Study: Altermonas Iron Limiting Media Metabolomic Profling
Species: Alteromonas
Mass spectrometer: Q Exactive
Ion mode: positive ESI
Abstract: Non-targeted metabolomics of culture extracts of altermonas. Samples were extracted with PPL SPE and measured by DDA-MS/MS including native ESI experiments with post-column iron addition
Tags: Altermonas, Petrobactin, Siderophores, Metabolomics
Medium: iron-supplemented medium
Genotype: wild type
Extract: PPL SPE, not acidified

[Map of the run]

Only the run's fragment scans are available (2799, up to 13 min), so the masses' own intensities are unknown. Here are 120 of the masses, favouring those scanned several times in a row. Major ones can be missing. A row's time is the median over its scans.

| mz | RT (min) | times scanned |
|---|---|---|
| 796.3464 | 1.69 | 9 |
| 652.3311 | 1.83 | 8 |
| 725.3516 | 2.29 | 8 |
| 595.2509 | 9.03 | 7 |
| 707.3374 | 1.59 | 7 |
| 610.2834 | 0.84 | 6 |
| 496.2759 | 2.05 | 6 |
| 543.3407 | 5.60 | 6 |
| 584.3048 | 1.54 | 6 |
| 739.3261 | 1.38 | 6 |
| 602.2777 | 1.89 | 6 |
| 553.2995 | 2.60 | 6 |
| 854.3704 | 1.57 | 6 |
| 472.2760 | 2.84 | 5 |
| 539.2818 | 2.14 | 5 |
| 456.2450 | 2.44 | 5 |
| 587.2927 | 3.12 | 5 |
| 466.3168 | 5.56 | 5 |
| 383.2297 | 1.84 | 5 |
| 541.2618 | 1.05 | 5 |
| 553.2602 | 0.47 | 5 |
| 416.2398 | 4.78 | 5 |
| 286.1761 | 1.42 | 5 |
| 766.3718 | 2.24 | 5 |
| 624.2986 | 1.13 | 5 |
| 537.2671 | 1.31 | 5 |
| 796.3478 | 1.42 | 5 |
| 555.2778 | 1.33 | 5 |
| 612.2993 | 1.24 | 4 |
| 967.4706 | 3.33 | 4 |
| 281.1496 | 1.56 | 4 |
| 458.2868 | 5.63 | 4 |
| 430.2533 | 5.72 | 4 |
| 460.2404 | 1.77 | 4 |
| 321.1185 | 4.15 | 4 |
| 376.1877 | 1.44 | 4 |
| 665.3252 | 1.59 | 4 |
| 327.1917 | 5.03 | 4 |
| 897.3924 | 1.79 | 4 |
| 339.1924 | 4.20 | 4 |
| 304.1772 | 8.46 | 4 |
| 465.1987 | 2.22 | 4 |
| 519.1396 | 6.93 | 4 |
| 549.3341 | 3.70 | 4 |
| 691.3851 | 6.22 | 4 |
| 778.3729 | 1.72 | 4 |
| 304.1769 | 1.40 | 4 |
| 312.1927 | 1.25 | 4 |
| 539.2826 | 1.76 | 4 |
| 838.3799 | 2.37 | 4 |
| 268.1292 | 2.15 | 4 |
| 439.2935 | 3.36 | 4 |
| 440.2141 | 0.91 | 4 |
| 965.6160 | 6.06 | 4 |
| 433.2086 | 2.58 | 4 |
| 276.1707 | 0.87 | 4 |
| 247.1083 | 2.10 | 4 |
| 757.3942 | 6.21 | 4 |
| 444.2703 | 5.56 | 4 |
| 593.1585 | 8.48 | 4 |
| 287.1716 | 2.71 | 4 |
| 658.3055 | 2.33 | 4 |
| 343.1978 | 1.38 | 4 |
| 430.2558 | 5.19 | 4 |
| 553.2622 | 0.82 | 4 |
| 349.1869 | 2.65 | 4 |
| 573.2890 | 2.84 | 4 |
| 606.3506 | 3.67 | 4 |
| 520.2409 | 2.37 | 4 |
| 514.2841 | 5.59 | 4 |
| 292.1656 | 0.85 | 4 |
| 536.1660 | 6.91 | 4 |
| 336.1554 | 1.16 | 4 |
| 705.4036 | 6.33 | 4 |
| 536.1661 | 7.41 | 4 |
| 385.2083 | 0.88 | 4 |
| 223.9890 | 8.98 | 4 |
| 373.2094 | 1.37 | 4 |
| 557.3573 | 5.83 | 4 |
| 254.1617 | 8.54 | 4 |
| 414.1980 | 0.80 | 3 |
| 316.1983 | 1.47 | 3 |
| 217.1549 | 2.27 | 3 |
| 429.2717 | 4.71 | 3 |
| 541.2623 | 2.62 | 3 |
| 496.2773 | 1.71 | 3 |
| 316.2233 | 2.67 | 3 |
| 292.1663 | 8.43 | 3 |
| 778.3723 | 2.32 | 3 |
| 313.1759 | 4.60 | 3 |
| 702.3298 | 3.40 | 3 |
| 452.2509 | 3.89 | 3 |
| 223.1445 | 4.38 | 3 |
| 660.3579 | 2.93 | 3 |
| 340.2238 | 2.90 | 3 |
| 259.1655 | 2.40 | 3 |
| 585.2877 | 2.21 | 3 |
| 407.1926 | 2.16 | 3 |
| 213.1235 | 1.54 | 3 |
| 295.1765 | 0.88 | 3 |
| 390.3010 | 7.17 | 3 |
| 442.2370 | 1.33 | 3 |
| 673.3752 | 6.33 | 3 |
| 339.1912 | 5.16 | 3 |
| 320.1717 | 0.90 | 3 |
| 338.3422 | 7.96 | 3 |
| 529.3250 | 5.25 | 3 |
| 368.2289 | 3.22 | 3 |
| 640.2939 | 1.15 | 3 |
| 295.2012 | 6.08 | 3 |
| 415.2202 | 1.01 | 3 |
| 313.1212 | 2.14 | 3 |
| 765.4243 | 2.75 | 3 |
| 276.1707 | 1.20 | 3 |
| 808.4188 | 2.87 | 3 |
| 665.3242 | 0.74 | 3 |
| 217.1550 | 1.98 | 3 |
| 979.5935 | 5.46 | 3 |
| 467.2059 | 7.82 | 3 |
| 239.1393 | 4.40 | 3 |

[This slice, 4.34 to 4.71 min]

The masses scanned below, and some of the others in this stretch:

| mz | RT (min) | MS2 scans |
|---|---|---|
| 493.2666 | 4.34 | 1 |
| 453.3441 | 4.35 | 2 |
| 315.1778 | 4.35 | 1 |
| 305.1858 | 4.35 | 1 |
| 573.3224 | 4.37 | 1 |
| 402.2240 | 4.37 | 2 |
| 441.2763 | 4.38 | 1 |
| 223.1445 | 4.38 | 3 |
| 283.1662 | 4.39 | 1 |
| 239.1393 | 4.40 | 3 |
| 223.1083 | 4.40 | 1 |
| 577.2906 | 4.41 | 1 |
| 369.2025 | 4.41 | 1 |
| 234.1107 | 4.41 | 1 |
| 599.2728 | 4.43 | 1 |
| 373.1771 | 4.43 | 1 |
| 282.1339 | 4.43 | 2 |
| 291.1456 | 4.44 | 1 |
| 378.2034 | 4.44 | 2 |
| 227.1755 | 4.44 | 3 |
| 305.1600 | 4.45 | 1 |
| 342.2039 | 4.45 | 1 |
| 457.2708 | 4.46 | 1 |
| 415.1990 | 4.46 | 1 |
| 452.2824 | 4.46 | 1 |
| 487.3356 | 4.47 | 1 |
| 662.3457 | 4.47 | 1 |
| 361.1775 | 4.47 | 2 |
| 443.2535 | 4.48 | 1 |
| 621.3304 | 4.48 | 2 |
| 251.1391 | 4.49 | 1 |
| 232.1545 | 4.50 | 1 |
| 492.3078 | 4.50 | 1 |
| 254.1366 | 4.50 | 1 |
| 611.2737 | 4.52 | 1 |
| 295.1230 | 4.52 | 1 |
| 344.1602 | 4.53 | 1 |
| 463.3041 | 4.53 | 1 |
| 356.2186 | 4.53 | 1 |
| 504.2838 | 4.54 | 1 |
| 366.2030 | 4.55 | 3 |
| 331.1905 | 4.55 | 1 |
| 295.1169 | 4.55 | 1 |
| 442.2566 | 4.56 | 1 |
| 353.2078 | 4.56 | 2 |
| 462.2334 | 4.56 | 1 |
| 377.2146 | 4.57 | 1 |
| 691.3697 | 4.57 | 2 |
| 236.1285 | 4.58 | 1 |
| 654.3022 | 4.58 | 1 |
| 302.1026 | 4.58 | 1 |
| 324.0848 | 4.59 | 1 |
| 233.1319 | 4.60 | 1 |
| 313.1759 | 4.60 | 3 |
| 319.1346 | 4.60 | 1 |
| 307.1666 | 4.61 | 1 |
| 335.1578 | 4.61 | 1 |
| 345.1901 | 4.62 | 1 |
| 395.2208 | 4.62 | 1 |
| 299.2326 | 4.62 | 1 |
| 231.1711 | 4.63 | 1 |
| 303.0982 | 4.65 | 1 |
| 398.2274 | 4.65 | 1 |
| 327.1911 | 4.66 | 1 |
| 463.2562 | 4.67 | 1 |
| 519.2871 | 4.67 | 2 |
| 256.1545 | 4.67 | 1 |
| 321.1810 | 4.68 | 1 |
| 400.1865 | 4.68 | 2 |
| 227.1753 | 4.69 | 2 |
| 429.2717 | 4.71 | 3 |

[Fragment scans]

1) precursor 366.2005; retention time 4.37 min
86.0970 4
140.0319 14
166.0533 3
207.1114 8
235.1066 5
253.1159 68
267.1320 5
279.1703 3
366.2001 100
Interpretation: Likely formula C16H29N3O5 ([M+Na]+, ion C16H29N3NaO5+). Estimated probability 0.72.
Peak formulas, by exact mass:
86.0970 = C5H12N+
140.0319 = C4H7NNaO3+
207.1114 = C9H16N2NaO2+ (C7H13NO3 lost)
235.1066 = C10H16N2NaO3+ (C6H13NO2 lost)
253.1159 = C10H18N2NaO4+ (C6H11NO lost)
267.1320 = C11H20N2NaO4+ (C5H9NO lost)
279.1703 = C15H23N2O3+
366.2001 = precursor

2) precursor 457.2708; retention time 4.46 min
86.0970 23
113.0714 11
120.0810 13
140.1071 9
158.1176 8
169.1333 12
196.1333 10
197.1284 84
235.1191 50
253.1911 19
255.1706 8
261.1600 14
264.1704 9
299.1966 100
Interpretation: Ion formula probably C26H37N2O5+. Estimated probability 0.81.
Structure candidates for C26H33NO5 [M+NH4]+, most likely first:
Scutebarbatine Z, CC1=CCCC2C(C)(CCC3=CC(=O)OC3)C(C)C(O)C(OC(=O)c3cccnc3)C12C: 0.16
not listed: 0.84
Peak formulas, by exact mass:
86.0970 = C5H12N+
113.0714 = C5H9N2O+
120.0810 = C8H10N+
140.1071 = C8H14NO+
158.1176 = C8H16NO2+
169.1333 = C9H17N2O+
196.1333 = C11H18NO2+
197.1284 = C10H17N2O2+
253.1911 = C14H25N2O2+
255.1706 = C13H23N2O3+
261.1600 = C15H21N2O2+ (C11H16O3 lost)
299.1966 = C15H27N2O4+ (C11H10O lost)

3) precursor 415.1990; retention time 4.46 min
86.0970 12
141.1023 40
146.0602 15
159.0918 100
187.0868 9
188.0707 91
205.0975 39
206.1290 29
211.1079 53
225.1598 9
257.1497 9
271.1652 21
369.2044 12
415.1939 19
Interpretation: Likely formula C21H26N4O5 ([M+H]+, ion C21H27N4O5+). Estimated probability 0.92.
Structure candidates for C21H26N4O5 [M+H]+, most likely first:
CC(C)CC1NC(=O)C(CC(=O)NC(Cc2c[nH]c3ccccc23)C(=O)O)NC1=O (in silico): 0.13
not listed: 0.87
Peak formulas, by exact mass:
86.0970 = C5H12N+
141.1023 = C7H13N2O+
146.0602 = C9H8NO+
159.0918 = C10H11N2+
187.0868 = C11H11N2O+
188.0707 = C11H10NO2+
205.0975 = C11H13N2O2+
206.1290 = C11H16N3O+
211.1079 = C10H15N2O3+
225.1598 = C12H21N2O2+ (C9H6N2O3 lost)
257.1497 = C12H21N2O4+ (C9H6N2O lost)
271.1652 = C13H23N2O4+ (C8H4N2O lost)
415.1939 = precursor

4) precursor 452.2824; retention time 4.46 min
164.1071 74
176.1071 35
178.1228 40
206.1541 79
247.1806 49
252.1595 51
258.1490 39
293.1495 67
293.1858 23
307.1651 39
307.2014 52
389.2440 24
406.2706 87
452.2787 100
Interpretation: Formula: undetermined. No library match.

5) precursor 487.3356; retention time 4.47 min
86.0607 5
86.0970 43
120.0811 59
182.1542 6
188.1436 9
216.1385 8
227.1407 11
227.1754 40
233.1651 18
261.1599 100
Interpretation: Low-mass fragments fit 120.0811 C8H10N+, 86.0970 C5H12N+. Often a marker: 120.0811 (phenylalanine immonium), 86.0970 (leucine or isoleucine immonium); isomers are possible. Formula: undetermined. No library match.

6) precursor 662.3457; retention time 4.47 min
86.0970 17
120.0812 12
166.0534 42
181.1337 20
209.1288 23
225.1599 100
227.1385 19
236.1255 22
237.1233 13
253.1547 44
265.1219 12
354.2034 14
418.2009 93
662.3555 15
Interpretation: Low-mass fragments fit 120.0812 C8H10N+, 86.0970 C5H12N+. Often a marker: 86.0970 (leucine or isoleucine immonium); isomers are possible. Formula: undetermined. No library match.

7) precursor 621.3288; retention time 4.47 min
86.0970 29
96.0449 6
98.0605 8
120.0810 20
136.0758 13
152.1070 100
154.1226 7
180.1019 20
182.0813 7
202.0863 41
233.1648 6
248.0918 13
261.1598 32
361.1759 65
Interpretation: Low-mass fragments fit 120.0810 C8H10N+, 98.0605 C5H8NO+, 96.0449 C5H6NO+, 86.0970 C5H12N+. Often a marker: 120.0810 (phenylalanine immonium), 86.0970 (leucine or isoleucine immonium); isomers are possible. Formula: undetermined. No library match.

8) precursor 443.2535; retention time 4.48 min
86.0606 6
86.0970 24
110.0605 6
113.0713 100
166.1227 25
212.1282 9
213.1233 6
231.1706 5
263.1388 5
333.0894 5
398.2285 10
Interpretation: Low-mass fragments fit 113.0713 C5H9N2O+, 110.0605 C6H8NO+, 86.0970 C5H12N+, 86.0606 C4H8NO+. Often a marker: 86.0970 (leucine or isoleucine immonium); isomers are possible. Formula candidates: C25H35N2O5+, score 0.13. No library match.

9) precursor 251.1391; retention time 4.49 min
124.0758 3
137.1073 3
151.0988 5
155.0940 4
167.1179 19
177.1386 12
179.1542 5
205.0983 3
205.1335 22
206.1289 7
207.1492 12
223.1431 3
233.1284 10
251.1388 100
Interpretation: Likely formula C13H18N2O3 ([M+H]+, ion C13H19N2O3+). Estimated probability 0.81.
Peak formulas, by exact mass:
124.0758 = C7H10NO+ (C6H9NO2 lost)
137.1073 = C8H13N2+ (C5H6O3 lost)
151.0988 = C9H13NO+•
167.1179 = C9H15N2O+ (C4H4O2 lost)
177.1386 = C11H17N2+ (C2H2O3 lost)
179.1542 = C11H19N2+ (C2O3 lost)
205.0983 = C11H13N2O2+ (C2H6O lost)
205.1335 = C12H17N2O+ (CH2O2 lost)
207.1492 = C12H19N2O+ (CO2 lost)
223.1431 = C12H19N2O2+ (CO lost)
233.1284 = C13H17N2O2+ (H2O lost)
251.1388 = precursor

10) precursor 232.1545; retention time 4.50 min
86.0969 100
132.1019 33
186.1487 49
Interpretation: The ion is C11H22NO4+. Estimated probability 1.00. Likely class: Carboxylic acids and derivatives.
Peak formulas, by exact mass:
86.0969 = C5H12N+ (C6H10O4 lost)
132.1019 = C6H14NO2+ (C5H8O2 lost)
186.1487 = C10H20NO2+ (CH2O2 lost)

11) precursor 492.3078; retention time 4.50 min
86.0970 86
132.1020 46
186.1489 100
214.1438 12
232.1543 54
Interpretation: Low-mass fragments fit 86.0970 C5H12N+. Often a marker: 86.0970 (leucine or isoleucine immonium); isomers are possible. Formula candidates: C26H42N3O6+, score 0.28. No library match.

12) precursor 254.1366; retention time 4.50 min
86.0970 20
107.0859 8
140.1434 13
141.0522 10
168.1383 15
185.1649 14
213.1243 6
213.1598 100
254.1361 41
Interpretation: Ion formula probably C11H21NNaO4+. Much of the strong signal is not assigned to this ion.

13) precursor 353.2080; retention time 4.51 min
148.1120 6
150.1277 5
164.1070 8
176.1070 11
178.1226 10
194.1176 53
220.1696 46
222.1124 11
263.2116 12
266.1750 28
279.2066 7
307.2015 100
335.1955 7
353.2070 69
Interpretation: Likely formula C18H28N2O5 ([M+H]+, ion C18H29N2O5+). Estimated probability 0.93. Likely class: Carboxylic acids and derivatives.
Peak formulas, by exact mass:
148.1120 = C10H14N+
150.1277 = C10H16N+
164.1070 = C10H14NO+ (C8H15NO4 lost)
176.1070 = C11H14NO+ (C7H15NO4 lost)
178.1226 = C11H16NO+ (C7H13NO4 lost)
194.1176 = C11H16NO2+ (C7H13NO3 lost)
220.1696 = C14H22NO+ (C4H7NO4 lost)
222.1124 = C12H16NO3+ (C6H13NO2 lost)
263.2116 = C16H27N2O+ (C2H2O4 lost)
266.1750 = C15H24NO3+ (C3H5NO2 lost)
279.2066 = C16H27N2O2+ (C2H2O3 lost)
307.2015 = C17H27N2O3+ (CH2O2 lost)
335.1955 = C18H27N2O4+ (H2O lost)
353.2070 = precursor

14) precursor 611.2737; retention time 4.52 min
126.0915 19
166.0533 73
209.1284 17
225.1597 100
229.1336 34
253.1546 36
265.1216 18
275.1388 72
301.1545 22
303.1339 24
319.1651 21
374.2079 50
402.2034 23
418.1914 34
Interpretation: Formula: undetermined. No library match.

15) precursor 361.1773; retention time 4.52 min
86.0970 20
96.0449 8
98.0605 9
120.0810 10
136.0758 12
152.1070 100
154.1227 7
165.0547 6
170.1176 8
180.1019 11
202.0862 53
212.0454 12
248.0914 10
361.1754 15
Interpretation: Likely formula C19H24N2O5 ([M+H]+, ion C19H25N2O5+). Estimated probability 0.83.
Peak formulas, by exact mass:
86.0970 = C5H12N+
96.0449 = C5H6NO+
98.0605 = C5H8NO+
120.0810 = C8H10N+
136.0758 = C8H10NO+
152.1070 = C9H14NO+
154.1227 = C9H16NO+
165.0547 = C9H9O3+ (C10H16N2O2 lost)
170.1176 = C9H16NO2+ (C10H9NO3 lost)
180.1019 = C10H14NO2+ (C9H11NO3 lost)
202.0862 = C12H12NO2+ (C7H13NO3 lost)
248.0914 = C13H14NO4+ (C6H11NO lost)
361.1754 = precursor

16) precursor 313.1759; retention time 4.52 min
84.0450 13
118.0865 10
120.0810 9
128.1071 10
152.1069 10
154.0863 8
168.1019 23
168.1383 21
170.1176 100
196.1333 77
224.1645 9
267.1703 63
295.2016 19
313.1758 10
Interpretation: Likely formula C15H24N2O5 ([M+H]+, ion C15H25N2O5+). Estimated probability 0.97. Likely class: Carboxylic acids and derivatives.
Peak formulas, by exact mass:
84.0450 = C4H6NO+
118.0865 = C5H12NO2+ (C10H13NO3 lost)
120.0810 = C8H10N+ (C7H15NO5 lost)
128.1071 = C7H14NO+ (C8H11NO4 lost)
152.1069 = C9H14NO+ (C6H11NO4 lost)
154.0863 = C8H12NO2+ (C7H13NO3 lost)
168.1019 = C9H14NO2+ (C6H11NO3 lost)
168.1383 = C10H18NO+ (C5H7NO4 lost)
170.1176 = C9H16NO2+ (C6H9NO3 lost)
196.1333 = C11H18NO2+ (C4H7NO3 lost)
224.1645 = C13H22NO2+ (C2H3NO3 lost)
267.1703 = C14H23N2O3+ (CH2O2 lost)
313.1758 = precursor

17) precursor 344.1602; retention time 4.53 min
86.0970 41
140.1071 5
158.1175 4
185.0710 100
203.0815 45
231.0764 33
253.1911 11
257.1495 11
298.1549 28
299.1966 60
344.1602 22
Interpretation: Likely formula C18H21N3O4 ([M+H]+, ion C18H22N3O4+). Estimated probability 0.77.
Peak formulas, by exact mass:
86.0970 = C5H12N+
140.1071 = C8H14NO+
158.1175 = C8H16NO2+ (C10H6N2O2 lost)
185.0710 = C11H9N2O+ (C7H13NO3 lost)
203.0815 = C11H11N2O2+ (C7H11NO2 lost)
231.0764 = C12H11N2O3+ (C6H11NO lost)
298.1549 = C17H20N3O2+ (CH2O2 lost)
344.1602 = precursor

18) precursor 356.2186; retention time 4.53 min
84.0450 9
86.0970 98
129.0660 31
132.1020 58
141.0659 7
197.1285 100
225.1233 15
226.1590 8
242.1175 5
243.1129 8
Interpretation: The ion is C17H30N3O5+. Estimated probability 1.00.
Peak formulas, by exact mass:
84.0450 = C4H6NO+
86.0970 = C5H12N+
129.0660 = C5H9N2O2+
132.1020 = C6H14NO2+
141.0659 = C6H9N2O2+
197.1285 = C10H17N2O2+ (C7H13NO3 lost)
225.1233 = C11H17N2O3+ (C6H13NO2 lost)
226.1590 = C16H20N+
242.1175 = C15H16NO2+
243.1129 = C14H15N2O2+

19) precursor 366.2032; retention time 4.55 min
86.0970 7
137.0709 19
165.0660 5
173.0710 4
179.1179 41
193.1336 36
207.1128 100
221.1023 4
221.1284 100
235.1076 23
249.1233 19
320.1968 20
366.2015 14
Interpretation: Ion formula probably C18H28N3O5+. Estimated probability 0.51.
Peak formulas, by exact mass:
86.0970 = C5H12N+
137.0709 = C7H9N2O+
165.0660 = C8H9N2O2+
173.0710 = C10H9N2O+ (C8H19NO4 lost)
179.1179 = C10H15N2O+ (C8H13NO4 lost)
193.1336 = C11H17N2O+ (C7H11NO4 lost)
207.1128 = C11H15N2O2+ (C7H13NO3 lost)
221.1284 = C12H17N2O2+ (C6H11NO3 lost)
235.1076 = C12H15N2O3+ (C6H13NO2 lost)
249.1233 = C13H17N2O3+ (C5H11NO2 lost)
320.1968 = C17H26N3O3+ (CH2O2 lost)
366.2015 = precursor

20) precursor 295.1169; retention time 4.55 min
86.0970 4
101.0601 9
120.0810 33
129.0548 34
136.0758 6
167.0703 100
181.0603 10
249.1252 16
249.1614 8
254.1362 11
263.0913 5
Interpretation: Low-mass fragments fit 120.0810 C8H10N+, 101.0601 C5H9O2+. Often a marker: 120.0810 (phenylalanine immonium); isomers are possible. Formula: undetermined. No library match.

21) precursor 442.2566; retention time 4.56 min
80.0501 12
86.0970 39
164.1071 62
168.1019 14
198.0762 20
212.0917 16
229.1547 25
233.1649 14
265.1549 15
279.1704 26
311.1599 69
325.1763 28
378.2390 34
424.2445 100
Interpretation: Likely formula C21H35N3O7 ([M+H]+, ion C21H36N3O7+). Estimated probability 0.95.
Peak formulas, by exact mass:
80.0501 = C5H6N+
86.0970 = C5H12N+
164.1071 = C10H14NO+
168.1019 = C9H14NO2+
198.0762 = C9H12NO4+
212.0917 = C10H14NO4+
229.1547 = C11H21N2O3+
233.1649 = C14H21N2O+
265.1549 = C14H21N2O3+ (C7H15NO4 lost)
279.1704 = C15H23N2O3+ (C6H13NO4 lost)
311.1599 = C15H23N2O5+ (C6H13NO2 lost)
325.1763 = C16H25N2O5+ (C5H11NO2 lost)
378.2390 = C20H32N3O4+ (CH2O2 + H2O lost)
424.2445 = C21H34N3O6+ (H2O lost)

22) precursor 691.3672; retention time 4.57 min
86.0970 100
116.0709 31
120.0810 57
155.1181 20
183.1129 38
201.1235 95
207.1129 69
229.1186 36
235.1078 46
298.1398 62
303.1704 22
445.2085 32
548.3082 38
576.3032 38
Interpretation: Likely formula C33H50N6O10 ([M+H]+, ion C33H51N6O10+). Estimated probability 0.97. Likely class: Polypeptides.
Peak formulas, by exact mass:
86.0970 = C5H12N+
116.0709 = C5H10NO2+
120.0810 = C8H10N+
155.1181 = C8H15N2O+
183.1129 = C9H15N2O2+
201.1235 = C9H17N2O3+
207.1129 = C11H15N2O2+
235.1078 = C12H15N2O3+
298.1398 = C13H20N3O5+
303.1704 = C17H23N2O3+
548.3082 = C27H42N5O7+ (C6H9NO3 lost)
576.3032 = C28H42N5O8+ (C5H9NO2 lost)

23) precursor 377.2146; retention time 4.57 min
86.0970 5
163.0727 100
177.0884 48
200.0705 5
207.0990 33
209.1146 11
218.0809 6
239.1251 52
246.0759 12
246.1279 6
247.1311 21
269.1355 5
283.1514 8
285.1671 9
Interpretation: [M+H]+ of C14H28N6O6; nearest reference COCN(CO)c1nc(N(COC)COC)nc(N(COC)COC)n1, or a close isomer.
Peak formulas, by exact mass:
163.0727 = C6H7N6+
177.0884 = C7H9N6+
207.0990 = C8H11N6O+
239.1251 = C8H19N2O6+ (C6H10N4 lost)
283.1514 = C11H19N6O3+

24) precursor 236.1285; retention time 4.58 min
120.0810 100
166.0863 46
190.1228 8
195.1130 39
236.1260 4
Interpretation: [M+H]+, C13H17NO3, CCCC(=O)NC(Cc1ccccc1)C(=O)O, Phe-C4:0 [level 2].
Peak formulas, by exact mass:
120.0810 = C8H10N+ phenylalanine immonium
166.0863 = C9H12NO2+ (C4H6O lost)
190.1228 = C12H16NO+ (CH2O2 lost)
236.1260 = precursor

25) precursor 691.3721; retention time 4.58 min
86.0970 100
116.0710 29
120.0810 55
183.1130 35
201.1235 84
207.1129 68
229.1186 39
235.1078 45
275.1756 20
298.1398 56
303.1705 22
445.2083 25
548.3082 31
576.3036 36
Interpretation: Likely formula C33H50N6O10 ([M+H]+, ion C33H51N6O10+). Estimated probability 0.97. Likely class: Polypeptides.
Peak formulas, by exact mass:
86.0970 = C5H12N+
116.0710 = C5H10NO2+
120.0810 = C8H10N+
183.1130 = C9H15N2O2+
201.1235 = C9H17N2O3+
207.1129 = C11H15N2O2+
235.1078 = C12H15N2O3+
275.1756 = C16H23N2O2+
298.1398 = C13H20N3O5+
303.1705 = C17H23N2O3+
548.3082 = C27H42N5O7+ (C6H9NO3 lost)
576.3036 = C28H42N5O8+ (C5H9NO2 lost)

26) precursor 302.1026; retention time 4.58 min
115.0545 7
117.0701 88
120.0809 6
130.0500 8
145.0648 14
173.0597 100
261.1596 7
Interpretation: The ion is C16H16NO5+. Estimated probability 0.94.
Peak formulas, by exact mass:
115.0545 = C9H7+ (C7H9NO5 lost)
117.0701 = C9H9+ (C7H7NO5 lost)
120.0809 = C8H10N+ (C8H6O5 lost)
130.0500 = C5H8NO3+ (C11H8O2 lost)
145.0648 = C10H9O+ (C6H7NO4 lost)
173.0597 = C11H9O2+ (C5H7NO3 lost)

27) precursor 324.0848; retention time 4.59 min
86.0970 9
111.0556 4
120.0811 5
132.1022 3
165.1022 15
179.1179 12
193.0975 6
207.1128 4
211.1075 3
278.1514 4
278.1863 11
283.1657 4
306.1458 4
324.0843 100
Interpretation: The ion is C16H15NNaO5+. This ion alone may not settle the call.

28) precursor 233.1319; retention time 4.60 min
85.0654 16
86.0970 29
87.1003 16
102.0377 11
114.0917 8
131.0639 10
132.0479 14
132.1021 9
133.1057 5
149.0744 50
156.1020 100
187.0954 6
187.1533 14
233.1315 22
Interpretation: Likely formula C10H20N2O2S ([M+H]+, ion C10H21N2O2S+). Estimated probability 0.82. Likely class: Carboxylic acids and derivatives.
Structure candidates for C10H20N2O2S [M+H]+, most likely first:
CC(C)CC(=O)NCCC(=O)NCCS (in silico): 0.13
not listed: 0.87
Peak formulas, by exact mass:
85.0654 = C5H9O+ (C5H12N2OS lost)
86.0970 = C5H12N+ (C5H9NO2S lost)
102.0377 = C4H8NS+ (C6H13NO2 lost)
114.0917 = C6H12NO+ (C4H9NOS lost)
131.0639 = C5H11N2S+ (C5H10O2 lost)
132.0479 = C5H10NOS+ (C5H11NO lost)
132.1021 = C6H14NO2+ (C4H7NS lost)
149.0744 = C5H13N2OS+ (C5H8O lost)
156.1020 = C8H14NO2+ (C2H7NS lost)
233.1315 = precursor

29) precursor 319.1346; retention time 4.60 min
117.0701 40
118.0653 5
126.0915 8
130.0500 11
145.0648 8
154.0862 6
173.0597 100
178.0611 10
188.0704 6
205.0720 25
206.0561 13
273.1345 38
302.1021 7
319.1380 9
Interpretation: Low-mass fragments fit 117.0701 C9H9+. Formula: undetermined. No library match.

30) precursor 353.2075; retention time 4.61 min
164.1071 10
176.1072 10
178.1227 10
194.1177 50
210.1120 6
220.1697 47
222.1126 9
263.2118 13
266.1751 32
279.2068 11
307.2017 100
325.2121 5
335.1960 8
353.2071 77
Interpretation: The ion is C18H29N2O5+. Estimated probability 0.93. Likely class: Carboxylic acids and derivatives.
Peak formulas, by exact mass:
164.1071 = C10H14NO+ (C8H15NO4 lost)
176.1072 = C11H14NO+ (C7H15NO4 lost)
178.1227 = C11H16NO+ (C7H13NO4 lost)
194.1177 = C11H16NO2+ (C7H13NO3 lost)
210.1120 = C11H16NO3+ (C7H13NO2 lost)
220.1697 = C14H22NO+ (C4H7NO4 lost)
222.1126 = C12H16NO3+ (C6H13NO2 lost)
263.2118 = C16H27N2O+ (C2H2O4 lost)
266.1751 = C15H24NO3+ (C3H5NO2 lost)
279.2068 = C16H27N2O2+ (C2H2O3 lost)
307.2017 = C17H27N2O3+ (CH2O2 lost)
325.2121 = C17H29N2O4+ (CO lost)
335.1960 = C18H27N2O4+ (H2O lost)
353.2071 = precursor

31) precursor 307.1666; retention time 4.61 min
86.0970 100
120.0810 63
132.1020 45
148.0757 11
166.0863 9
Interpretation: Likely formula C16H22N2O4 ([M+H]+, ion C16H23N2O4+). Estimated probability 0.99. Likely class: Carboxylic acids and derivatives.
Structure candidates for C16H22N2O4 [M+H]+, most likely first:
CC(C)CC(NC(=O)C(Cc1ccccc1)NC=O)C(=O)O (in silico): 0.13
not listed: 0.87
Peak formulas, by exact mass:
86.0970 = C5H12N+
120.0810 = C8H10N+ (C8H13NO4 lost)
132.1020 = C6H14NO2+ (C10H9NO2 lost)
148.0757 = C9H10NO+ (C7H13NO3 lost)
166.0863 = C9H12NO2+ (C7H11NO2 lost)

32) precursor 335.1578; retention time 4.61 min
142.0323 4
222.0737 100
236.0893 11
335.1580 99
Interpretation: Appears at about the same time as scan 16, and together they fit one molecule, C15H24N2O5, as [M+H]+ there and [M+Na]+ here. That would make the ion C15H24N2NaO5+.
Peak formulas, by exact mass:
222.0737 = C9H13NNaO4+ (C6H11NO lost)
236.0893 = C10H15NNaO4+ (C5H9NO lost)
335.1580 = precursor

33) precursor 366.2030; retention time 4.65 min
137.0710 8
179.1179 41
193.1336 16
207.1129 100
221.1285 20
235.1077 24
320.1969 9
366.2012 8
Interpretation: Ion formula probably C18H28N3O5+. Estimated probability 0.51.
Peak formulas, by exact mass:
137.0710 = C7H9N2O+
179.1179 = C10H15N2O+ (C8H13NO4 lost)
193.1336 = C11H17N2O+ (C7H11NO4 lost)
207.1129 = C11H15N2O2+ (C7H13NO3 lost)
221.1285 = C12H17N2O2+ (C6H11NO3 lost)
235.1077 = C12H15N2O3+ (C6H13NO2 lost)
320.1969 = C17H26N3O3+ (CH2O2 lost)
366.2012 = precursor

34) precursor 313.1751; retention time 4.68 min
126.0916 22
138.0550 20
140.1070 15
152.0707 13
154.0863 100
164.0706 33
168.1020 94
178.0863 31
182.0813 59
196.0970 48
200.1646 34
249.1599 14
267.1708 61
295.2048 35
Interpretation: Likely formula C15H24N2O5 ([M+H]+, ion C15H25N2O5+). Estimated probability 0.97. Likely class: Carboxylic acids and derivatives.
Peak formulas, by exact mass:
126.0916 = C7H12NO+ (C8H13NO4 lost)
138.0550 = C7H8NO2+ (C8H17NO3 lost)
140.1070 = C8H14NO+ (C7H11NO4 lost)
152.0707 = C8H10NO2+ (C7H15NO3 lost)
154.0863 = C8H12NO2+ (C7H13NO3 lost)
164.0706 = C9H10NO2+ (C6H15NO3 lost)
168.1020 = C9H14NO2+ (C6H11NO3 lost)
178.0863 = C10H12NO2+ (C5H13NO3 lost)
182.0813 = C9H12NO3+ (C6H13NO2 lost)
196.0970 = C10H14NO3+ (C5H11NO2 lost)
200.1646 = C11H22NO2+ (C4H3NO3 lost)
249.1599 = C14H21N2O2+ (CH2O2 + H2O lost)
267.1708 = C14H23N2O3+ (CH2O2 lost)

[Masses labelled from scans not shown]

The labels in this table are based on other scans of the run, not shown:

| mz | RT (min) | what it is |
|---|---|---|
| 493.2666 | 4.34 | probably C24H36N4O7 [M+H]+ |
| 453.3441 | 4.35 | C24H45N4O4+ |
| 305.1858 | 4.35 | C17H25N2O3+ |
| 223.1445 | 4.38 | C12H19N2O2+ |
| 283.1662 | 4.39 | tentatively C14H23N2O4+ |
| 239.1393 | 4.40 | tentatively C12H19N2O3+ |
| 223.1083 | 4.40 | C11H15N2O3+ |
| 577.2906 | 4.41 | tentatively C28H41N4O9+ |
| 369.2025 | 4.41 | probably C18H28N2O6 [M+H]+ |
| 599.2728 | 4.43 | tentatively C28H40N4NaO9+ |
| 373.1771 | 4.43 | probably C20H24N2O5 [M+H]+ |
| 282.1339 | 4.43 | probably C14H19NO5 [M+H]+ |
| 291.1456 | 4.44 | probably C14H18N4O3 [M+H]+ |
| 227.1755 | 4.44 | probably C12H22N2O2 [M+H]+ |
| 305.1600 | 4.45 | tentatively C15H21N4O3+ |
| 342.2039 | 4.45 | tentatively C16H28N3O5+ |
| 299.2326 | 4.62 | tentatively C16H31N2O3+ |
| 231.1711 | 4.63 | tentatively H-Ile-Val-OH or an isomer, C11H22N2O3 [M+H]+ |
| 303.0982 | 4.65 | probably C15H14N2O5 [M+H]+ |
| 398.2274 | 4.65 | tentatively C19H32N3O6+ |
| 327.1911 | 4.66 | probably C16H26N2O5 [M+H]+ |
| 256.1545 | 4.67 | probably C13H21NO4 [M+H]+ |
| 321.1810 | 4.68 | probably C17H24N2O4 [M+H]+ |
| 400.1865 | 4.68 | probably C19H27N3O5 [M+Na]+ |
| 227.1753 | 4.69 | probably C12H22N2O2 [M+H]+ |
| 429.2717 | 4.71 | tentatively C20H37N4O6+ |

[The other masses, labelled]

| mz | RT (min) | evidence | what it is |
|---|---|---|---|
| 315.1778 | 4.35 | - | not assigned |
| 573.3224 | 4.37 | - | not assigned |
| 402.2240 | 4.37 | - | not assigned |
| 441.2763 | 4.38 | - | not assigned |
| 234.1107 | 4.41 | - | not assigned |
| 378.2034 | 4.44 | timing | probably [M+NH4]+ of the molecule that gives 361.1775 (C19H24N2O5) |
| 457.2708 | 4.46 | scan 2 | tentatively C26H37N2O5+ |
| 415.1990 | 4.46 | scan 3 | probably C21H26N4O5 [M+H]+ |
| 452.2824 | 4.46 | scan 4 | not assigned |
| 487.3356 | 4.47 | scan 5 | not assigned |
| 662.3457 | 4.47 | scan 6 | not assigned |
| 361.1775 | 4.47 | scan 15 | probably C19H24N2O5 [M+H]+ |
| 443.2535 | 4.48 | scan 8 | not assigned |
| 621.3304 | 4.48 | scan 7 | not assigned |
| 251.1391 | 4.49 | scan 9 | probably C13H18N2O3 [M+H]+ |
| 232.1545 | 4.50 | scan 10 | C11H22NO4+ |
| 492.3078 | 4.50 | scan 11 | not assigned |
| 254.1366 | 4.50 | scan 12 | tentatively C11H21NNaO4+ (the spectrum may be mixed) |
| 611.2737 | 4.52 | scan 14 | not assigned |
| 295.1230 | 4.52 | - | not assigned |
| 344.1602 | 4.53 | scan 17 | probably C18H21N3O4 [M+H]+ |
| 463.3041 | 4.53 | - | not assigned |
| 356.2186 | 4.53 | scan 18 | C17H30N3O5+ |
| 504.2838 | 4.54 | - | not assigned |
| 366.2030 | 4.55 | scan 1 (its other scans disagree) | probably C16H29N3O5 [M+Na]+ |
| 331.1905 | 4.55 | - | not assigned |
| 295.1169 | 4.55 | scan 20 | not assigned |
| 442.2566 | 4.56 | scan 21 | probably C21H35N3O7 [M+H]+ |
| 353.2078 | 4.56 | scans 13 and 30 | probably C18H28N2O5 [M+H]+ |
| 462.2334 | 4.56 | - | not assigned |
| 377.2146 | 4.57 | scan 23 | tentatively COCN(CO)c1nc(N(COC)COC)nc(N(COC)COC)n1 or an isomer, C14H28N6O6 [M+H]+, usually a lab contaminant |
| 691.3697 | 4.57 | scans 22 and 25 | probably C33H50N6O10 [M+H]+ |
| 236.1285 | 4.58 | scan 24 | putatively Phe-C4:0, C13H17NO3 [M+H]+ |
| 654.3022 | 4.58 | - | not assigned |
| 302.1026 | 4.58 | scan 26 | C16H16NO5+ |
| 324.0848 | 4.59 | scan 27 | probably C16H15NNaO5+ |
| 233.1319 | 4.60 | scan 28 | probably C10H20N2O2S [M+H]+ |
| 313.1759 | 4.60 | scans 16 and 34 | probably C15H24N2O5 [M+H]+ |
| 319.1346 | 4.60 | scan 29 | not assigned |
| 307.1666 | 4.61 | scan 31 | probably C16H22N2O4 [M+H]+ |
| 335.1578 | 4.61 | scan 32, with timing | probably [M+Na]+ of the molecule that gives 313.1759 (C15H24N2O5) |
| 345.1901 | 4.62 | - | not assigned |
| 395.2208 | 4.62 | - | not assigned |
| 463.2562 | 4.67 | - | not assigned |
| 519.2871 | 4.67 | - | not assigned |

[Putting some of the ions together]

- At 4.47 min, 2 masses probably come from one molecule, C19H24N2O5: 361.1775 [M+H]+ and 378.2034 [M+NH4]+.
- At 4.60 min, 2 masses probably come from one molecule, C15H24N2O5: 313.1759 [M+H]+ and 335.1578 [M+Na]+.